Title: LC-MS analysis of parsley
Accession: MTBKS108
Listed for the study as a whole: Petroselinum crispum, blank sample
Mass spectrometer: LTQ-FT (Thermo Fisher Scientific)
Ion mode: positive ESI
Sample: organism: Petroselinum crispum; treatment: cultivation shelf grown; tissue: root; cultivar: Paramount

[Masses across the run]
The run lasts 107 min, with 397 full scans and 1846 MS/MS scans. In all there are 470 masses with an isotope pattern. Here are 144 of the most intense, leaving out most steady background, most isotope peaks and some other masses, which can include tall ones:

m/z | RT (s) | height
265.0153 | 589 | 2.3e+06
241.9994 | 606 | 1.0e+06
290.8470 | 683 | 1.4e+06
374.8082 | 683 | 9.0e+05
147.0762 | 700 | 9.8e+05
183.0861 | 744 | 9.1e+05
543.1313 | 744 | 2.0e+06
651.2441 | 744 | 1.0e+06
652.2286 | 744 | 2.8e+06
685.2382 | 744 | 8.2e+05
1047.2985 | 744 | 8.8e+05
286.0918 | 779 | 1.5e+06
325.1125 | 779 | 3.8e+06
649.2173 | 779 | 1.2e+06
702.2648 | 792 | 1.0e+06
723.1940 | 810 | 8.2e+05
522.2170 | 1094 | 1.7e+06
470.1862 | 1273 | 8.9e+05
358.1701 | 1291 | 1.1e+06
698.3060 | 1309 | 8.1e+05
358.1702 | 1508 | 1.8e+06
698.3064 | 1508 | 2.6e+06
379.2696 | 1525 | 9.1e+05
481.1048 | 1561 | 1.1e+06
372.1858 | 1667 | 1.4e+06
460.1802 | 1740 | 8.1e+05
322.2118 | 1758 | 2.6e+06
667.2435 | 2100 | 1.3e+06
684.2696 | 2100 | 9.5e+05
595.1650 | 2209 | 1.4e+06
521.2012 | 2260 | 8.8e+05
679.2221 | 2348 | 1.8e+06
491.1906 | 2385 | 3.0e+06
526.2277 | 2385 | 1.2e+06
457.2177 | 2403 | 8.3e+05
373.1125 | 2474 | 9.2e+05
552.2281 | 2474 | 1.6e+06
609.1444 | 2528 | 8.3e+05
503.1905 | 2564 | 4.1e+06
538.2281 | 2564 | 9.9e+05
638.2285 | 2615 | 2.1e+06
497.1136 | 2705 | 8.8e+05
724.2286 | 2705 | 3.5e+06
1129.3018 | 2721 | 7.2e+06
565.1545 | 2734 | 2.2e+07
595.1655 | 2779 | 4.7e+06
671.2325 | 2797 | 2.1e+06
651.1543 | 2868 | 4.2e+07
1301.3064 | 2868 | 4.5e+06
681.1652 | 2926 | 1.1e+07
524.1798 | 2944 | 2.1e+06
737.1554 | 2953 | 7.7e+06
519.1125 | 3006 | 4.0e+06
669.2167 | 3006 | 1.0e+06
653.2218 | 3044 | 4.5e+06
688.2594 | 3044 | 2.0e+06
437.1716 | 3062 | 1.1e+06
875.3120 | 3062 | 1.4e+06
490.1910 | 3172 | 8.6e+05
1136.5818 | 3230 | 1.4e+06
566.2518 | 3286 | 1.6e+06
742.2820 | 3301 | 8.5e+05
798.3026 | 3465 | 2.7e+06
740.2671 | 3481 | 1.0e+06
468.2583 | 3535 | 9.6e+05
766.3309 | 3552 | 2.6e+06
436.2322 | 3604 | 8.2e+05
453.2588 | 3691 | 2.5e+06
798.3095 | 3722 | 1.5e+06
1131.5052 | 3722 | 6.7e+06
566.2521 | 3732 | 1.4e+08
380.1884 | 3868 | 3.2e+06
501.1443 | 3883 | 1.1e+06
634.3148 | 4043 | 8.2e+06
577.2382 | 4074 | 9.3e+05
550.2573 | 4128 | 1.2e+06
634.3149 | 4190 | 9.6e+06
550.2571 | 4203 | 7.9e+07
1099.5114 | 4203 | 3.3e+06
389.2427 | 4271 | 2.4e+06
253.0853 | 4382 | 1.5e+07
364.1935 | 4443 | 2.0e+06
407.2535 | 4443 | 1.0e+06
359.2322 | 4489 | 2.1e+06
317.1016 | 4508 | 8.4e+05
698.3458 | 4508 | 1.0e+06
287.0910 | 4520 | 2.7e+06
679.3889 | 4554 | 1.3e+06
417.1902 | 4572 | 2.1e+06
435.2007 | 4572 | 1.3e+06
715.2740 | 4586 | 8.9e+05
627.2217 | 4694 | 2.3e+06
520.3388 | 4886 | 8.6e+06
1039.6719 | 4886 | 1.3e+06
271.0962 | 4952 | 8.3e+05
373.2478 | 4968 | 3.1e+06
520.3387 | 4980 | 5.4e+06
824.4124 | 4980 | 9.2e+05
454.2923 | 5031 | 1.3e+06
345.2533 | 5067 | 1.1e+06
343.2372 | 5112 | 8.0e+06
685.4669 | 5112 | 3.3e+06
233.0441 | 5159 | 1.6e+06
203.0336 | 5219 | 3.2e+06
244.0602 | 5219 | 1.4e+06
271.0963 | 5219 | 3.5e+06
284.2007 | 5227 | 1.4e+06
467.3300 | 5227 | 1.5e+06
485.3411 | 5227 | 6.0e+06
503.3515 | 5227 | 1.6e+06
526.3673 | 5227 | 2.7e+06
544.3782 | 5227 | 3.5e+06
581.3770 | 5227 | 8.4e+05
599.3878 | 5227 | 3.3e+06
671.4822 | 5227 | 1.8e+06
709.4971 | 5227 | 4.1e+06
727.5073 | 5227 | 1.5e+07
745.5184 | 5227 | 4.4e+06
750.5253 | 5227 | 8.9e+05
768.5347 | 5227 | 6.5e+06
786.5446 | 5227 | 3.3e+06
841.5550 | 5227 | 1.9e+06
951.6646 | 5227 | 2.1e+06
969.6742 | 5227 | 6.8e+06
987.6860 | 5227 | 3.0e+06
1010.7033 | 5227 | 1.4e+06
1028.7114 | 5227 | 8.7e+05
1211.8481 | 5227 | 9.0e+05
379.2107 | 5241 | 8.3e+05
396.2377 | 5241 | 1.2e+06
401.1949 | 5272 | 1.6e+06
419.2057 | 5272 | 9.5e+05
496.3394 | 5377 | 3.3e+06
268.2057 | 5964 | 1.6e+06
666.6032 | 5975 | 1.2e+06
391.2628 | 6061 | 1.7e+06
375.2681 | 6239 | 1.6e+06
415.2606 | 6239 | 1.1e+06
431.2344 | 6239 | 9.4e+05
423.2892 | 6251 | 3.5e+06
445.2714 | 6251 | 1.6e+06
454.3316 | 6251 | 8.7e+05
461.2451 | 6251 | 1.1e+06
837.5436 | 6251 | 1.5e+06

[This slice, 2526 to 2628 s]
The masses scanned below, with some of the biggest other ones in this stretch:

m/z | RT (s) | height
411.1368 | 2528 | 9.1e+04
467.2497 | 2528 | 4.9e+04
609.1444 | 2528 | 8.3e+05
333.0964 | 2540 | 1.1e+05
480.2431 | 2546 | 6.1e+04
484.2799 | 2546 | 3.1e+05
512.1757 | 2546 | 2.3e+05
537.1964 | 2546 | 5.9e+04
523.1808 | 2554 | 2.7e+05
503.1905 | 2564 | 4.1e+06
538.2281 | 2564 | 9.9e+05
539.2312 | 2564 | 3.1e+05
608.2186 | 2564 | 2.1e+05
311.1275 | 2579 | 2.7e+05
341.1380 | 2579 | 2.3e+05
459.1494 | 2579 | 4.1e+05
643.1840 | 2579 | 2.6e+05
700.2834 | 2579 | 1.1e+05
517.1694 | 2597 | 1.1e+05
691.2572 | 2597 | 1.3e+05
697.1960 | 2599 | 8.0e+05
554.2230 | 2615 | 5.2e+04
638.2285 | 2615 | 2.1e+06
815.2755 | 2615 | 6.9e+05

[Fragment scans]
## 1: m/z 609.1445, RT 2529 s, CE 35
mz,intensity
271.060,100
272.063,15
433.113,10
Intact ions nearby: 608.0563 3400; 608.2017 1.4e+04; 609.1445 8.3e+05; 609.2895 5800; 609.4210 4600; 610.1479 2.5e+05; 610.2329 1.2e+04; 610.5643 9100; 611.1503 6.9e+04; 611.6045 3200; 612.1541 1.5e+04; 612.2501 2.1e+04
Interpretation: C27H29O16+; most likely C27H28O16 as [M+H]+. No structure assigned. Confidence 0.98. Class: Flavonoids.
Annotated peaks:
271.060 = C15H11O5+
433.113 = C21H21O10+
Possible structures for C27H28O16 [M+H]+ (probability):
O=C(O)C1OC(Oc2cc(O)c3c(=O)cc(-c4ccc(OC5OC(CO)C(O)C(O)C5O)cc4)oc3c2)C(O)C(O)C1O (in silico): 0.10
O=C(O)C1OC(Oc2ccc(-c3cc(=O)c4c(O)cc(OC5OC(CO)C(O)C(O)C5O)cc4o3)cc2)C(O)C(O)C1O (in silico): 0.06
none of these: 0.84

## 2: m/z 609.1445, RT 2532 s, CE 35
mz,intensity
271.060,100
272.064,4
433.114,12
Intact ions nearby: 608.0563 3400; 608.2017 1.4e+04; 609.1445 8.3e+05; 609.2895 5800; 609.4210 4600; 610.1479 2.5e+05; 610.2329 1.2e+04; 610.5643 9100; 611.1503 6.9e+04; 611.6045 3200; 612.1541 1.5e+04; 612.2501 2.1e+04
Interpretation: C27H29O16+; most likely C27H28O16 as [M+H]+. No structure assigned. Confidence 0.99.
Annotated peaks:
271.060 = C15H11O5+
433.114 = C21H21O10+
Possible structures for C27H28O16 [M+H]+ (probability):
O=C(O)C1OC(Oc2cc(O)c3c(=O)cc(-c4ccc(OC5OC(CO)C(O)C(O)C5O)cc4)oc3c2)C(O)C(O)C1O (in silico): 0.10
O=C(O)C1OC(Oc2ccc(-c3cc(=O)c4c(O)cc(OC5OC(CO)C(O)C(O)C5O)cc4o3)cc2)C(O)C(O)C1O (in silico): 0.06
none of these: 0.84

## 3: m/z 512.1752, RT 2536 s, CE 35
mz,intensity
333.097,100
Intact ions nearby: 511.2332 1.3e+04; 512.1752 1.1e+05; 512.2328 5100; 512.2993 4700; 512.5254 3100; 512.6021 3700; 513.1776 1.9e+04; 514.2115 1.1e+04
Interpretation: Best ion formula, uncertain: C23H30NO12+. Confidence 0.83.
Annotated peaks:
333.097 = C17H17O7+
Possible structures for C23H26O12 [M+NH4]+ (probability):
COc1cc(C2Oc3cc(O)cc(O)c3C=C2OC2OC(CO)C(O)C(O)C2O)cc(OC)c1O: 0.09
7,8,4'-trihydroxy-3',5'-dimethoxyflavanone 4'-O-glucoside, COc1cc(C2CC(=O)c3ccc(O)c(O)c3O2)cc(OC)c1OC1OC(CO)C(O)C(O)C1O: 0.04
none of these: 0.87

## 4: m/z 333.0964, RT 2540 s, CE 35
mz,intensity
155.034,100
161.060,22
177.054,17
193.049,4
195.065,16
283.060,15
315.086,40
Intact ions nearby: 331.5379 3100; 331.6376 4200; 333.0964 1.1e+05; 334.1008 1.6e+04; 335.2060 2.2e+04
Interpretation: The ion is C17H17O7+. Confidence 0.96.
Annotated peaks:
155.034 = C7H7O4+
161.060 = C10H9O2+
177.054 = C10H9O3+
193.049 = C10H9O4+
195.065 = C10H11O4+
283.060 = C16H11O5+
315.086 = C17H15O6+ (H2O lost)

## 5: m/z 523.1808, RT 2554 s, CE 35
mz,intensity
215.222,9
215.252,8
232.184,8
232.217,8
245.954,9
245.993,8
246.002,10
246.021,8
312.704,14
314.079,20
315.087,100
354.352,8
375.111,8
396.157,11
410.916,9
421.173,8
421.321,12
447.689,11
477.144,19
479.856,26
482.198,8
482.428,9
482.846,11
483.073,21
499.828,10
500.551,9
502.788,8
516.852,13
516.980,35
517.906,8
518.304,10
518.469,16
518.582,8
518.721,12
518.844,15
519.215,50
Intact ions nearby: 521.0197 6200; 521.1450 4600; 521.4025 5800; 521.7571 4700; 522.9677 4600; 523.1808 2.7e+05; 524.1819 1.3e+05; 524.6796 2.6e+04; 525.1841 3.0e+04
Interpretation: Best ion formula, uncertain: C25H31O12+. Some main peaks are unassigned, so the spectrum may be mixed.

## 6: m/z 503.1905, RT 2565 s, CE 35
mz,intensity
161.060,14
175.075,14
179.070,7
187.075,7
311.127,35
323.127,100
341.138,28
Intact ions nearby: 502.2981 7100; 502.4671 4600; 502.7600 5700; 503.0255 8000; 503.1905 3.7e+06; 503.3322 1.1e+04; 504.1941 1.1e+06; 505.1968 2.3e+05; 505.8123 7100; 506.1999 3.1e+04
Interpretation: Best ion formula, uncertain: C26H31O10+. Confidence 0.81.
Annotated peaks:
161.060 = C10H9O2+
175.075 = C11H11O2+
179.070 = C10H11O3+
187.075 = C12H11O2+
311.127 = C19H19O4+
323.127 = C20H19O4+
341.138 = C20H21O5+

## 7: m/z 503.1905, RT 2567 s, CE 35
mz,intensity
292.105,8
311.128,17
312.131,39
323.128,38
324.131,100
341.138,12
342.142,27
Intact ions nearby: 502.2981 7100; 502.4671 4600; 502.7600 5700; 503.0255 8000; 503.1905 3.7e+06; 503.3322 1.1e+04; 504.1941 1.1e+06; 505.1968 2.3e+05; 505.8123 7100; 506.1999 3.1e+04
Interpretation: The ion is C26H31O10+. A better scan would help confirm this. Some main peaks are unassigned, so the spectrum may be mixed.

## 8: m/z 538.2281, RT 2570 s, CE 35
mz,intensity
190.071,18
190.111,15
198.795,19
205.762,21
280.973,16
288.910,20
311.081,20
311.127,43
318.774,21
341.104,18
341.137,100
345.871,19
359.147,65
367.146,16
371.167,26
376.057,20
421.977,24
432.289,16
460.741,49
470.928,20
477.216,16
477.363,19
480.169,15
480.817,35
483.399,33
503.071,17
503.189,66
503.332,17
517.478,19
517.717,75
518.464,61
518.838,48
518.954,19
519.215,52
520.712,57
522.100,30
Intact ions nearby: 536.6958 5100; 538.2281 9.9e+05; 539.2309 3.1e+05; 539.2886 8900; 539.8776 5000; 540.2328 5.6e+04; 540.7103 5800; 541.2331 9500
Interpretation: C26H36NO11+; most likely C26H32O11 as [M+NH4]+. No structure assigned. Some main peaks are unassigned, so the spectrum may be mixed.

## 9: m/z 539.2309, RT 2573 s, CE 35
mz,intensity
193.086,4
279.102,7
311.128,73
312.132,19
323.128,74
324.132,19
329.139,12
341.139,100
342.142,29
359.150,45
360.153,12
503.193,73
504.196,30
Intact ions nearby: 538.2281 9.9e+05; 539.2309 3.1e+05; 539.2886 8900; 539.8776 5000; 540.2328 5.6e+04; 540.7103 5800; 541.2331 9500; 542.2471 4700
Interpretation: C26H36NO11+; most likely C26H32O11 as [M+NH4]+. No structure assigned. What was isolated is the M+1 isotope of that ion. Confidence 0.77.

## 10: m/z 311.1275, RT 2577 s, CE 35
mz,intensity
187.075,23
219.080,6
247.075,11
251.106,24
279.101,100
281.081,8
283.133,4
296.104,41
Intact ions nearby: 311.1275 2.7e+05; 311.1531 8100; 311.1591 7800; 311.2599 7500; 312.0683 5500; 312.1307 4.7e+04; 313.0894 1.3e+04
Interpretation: The ion is C19H19O4+. Confidence 0.99.
Annotated peaks:
187.075 = C12H11O2+
219.080 = C16H11O+ (C3H8O3 lost)
247.075 = C17H11O2+
251.106 = C17H15O2+ (C2H4O2 lost)
279.101 = C18H15O3+ (CH4O lost)
281.081 = C17H13O4+ (C2H6 lost)
283.133 = C18H19O3+ (CO lost)
296.104 = C18H16O4+•

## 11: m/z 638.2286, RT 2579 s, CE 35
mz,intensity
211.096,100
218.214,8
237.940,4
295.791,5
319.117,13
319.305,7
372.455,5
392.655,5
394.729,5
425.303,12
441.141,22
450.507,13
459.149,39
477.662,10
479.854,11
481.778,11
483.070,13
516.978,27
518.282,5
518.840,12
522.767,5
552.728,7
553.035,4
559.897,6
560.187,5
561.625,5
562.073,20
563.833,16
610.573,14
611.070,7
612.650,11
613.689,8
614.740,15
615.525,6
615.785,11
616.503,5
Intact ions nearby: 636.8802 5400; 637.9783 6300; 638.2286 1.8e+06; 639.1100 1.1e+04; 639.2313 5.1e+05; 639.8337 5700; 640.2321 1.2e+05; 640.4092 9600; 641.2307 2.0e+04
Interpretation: Best ion formula, uncertain: C26H40NO17+. Some main peaks are unassigned, so the spectrum may be mixed.

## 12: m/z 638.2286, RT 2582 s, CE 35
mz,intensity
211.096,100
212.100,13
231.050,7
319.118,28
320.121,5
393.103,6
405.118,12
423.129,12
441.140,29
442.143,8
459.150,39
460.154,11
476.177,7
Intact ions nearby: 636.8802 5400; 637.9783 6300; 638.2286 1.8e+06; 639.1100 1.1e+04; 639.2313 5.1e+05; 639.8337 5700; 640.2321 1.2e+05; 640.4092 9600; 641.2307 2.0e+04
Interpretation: Best ion formula, uncertain: C26H40NO17+. Confidence 0.81.
Annotated peaks:
211.096 = C11H15O4+
231.050 = C9H11O7+
319.118 = C17H19O6+
393.103 = C15H21O12+
441.140 = C20H25O11+
459.150 = C20H27O12+
476.177 = C20H30NO12+

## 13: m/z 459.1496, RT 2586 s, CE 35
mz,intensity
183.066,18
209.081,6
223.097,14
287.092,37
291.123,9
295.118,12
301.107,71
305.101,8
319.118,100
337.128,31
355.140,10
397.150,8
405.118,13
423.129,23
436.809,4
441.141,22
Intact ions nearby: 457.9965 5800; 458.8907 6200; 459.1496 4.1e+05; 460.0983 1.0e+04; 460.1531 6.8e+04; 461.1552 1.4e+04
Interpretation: Best ion formula, uncertain: C20H27O12+. Possibly formed in the source. Confidence 0.69.
Annotated peaks:
183.066 = C9H11O4+
209.081 = C11H13O4+
223.097 = C12H15O4+
291.123 = C16H19O5+
295.118 = C15H19O6+
301.107 = C17H17O5+
305.101 = C16H17O6+
319.118 = C17H19O6+
337.128 = C17H21O7+
355.140 = C17H23O8+
397.150 = C19H25O9+ (CH2O3 lost)
405.118 = C20H21O9+ (3 H2O lost)
423.129 = C20H23O10+ (2 H2O lost)
441.141 = C20H25O11+ (H2O lost)

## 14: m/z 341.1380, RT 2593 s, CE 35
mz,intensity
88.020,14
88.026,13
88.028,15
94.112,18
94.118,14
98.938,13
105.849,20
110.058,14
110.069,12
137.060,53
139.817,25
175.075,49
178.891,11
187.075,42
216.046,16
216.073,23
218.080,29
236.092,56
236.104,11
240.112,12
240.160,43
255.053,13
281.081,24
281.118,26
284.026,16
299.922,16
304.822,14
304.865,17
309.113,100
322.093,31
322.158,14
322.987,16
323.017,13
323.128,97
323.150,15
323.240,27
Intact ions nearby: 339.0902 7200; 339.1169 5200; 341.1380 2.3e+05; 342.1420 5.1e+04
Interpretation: The ion is C20H21O5+. Some main peaks are unassigned, so the spectrum may be mixed.

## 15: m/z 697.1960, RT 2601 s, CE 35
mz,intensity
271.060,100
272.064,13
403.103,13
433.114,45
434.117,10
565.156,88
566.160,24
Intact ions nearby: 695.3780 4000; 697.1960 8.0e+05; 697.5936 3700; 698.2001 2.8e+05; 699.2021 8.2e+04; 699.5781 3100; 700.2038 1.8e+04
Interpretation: C31H37O18+; most likely C31H36O18 as [M+H]+. No structure assigned. Confidence 0.94.
Annotated peaks:
271.060 = C15H11O5+
403.103 = C20H19O9+
433.114 = C21H21O10+
565.156 = C26H29O14+

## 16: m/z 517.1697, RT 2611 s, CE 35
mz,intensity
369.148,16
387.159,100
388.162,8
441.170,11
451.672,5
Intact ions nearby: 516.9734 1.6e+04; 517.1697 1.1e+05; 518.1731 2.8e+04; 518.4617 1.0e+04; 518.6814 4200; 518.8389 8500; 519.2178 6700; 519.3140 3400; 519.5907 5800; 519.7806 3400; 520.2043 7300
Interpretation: Ranked ion formulas (unconfirmed): C18H33N2O13S+, score 0.66. If C18H33N2O13S+: peaks explained: 441.170 C16H29N2O12+, 387.159 C17H27N2O6S+, 369.148 C17H25N2O5S+.

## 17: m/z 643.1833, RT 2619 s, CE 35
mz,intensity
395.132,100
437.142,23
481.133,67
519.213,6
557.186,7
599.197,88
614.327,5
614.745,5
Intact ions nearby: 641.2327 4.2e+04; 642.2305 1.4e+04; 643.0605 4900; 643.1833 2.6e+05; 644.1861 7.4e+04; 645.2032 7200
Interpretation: C26H36NaO17+; most likely C26H36O17 as [M+Na]+. No structure assigned. Confidence 0.92.
Annotated peaks:
481.133 = C20H26NaO12+
599.197 = C25H36NaO15+ (CO2 lost)

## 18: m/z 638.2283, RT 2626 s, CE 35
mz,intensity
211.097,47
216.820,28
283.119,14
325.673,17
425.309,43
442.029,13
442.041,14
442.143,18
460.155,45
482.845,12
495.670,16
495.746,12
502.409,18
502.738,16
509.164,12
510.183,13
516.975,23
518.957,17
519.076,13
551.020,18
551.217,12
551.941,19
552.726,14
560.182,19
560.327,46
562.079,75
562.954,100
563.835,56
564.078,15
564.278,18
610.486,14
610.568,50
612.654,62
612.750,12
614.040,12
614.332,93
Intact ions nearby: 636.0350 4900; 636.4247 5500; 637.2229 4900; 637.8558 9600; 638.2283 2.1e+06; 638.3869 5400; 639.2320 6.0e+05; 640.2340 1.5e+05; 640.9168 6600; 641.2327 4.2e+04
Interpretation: Best ion formula, uncertain: C26H40NO17+. Some main peaks are unassigned, so the spectrum may be mixed.

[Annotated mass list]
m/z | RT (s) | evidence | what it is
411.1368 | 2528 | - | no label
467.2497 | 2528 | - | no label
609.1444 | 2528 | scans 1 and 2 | probably C27H28O16 [M+H]+
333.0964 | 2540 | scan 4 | C17H17O7+
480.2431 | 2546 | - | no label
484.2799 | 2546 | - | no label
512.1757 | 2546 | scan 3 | tentatively C23H30NO12+
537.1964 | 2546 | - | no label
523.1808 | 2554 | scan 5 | tentatively C25H31O12+ (the spectrum may be mixed)
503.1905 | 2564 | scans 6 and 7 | tentatively C26H31O10+
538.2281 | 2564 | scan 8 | probably C26H32O11 [M+NH4]+ (the spectrum may be mixed)
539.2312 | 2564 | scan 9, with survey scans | probably an isotope peak of 538.2281
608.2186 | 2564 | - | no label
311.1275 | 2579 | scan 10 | C19H19O4+
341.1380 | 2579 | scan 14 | probably C20H21O5+ (the spectrum may be mixed)
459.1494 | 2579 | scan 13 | tentatively C20H27O12+
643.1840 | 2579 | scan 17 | probably C26H36O17 [M+Na]+
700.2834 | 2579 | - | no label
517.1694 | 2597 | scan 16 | no label
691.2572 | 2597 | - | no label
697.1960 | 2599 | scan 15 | probably C31H36O18 [M+H]+
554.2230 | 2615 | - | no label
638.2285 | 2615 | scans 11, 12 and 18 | tentatively C26H40NO17+ (the spectrum may be mixed)
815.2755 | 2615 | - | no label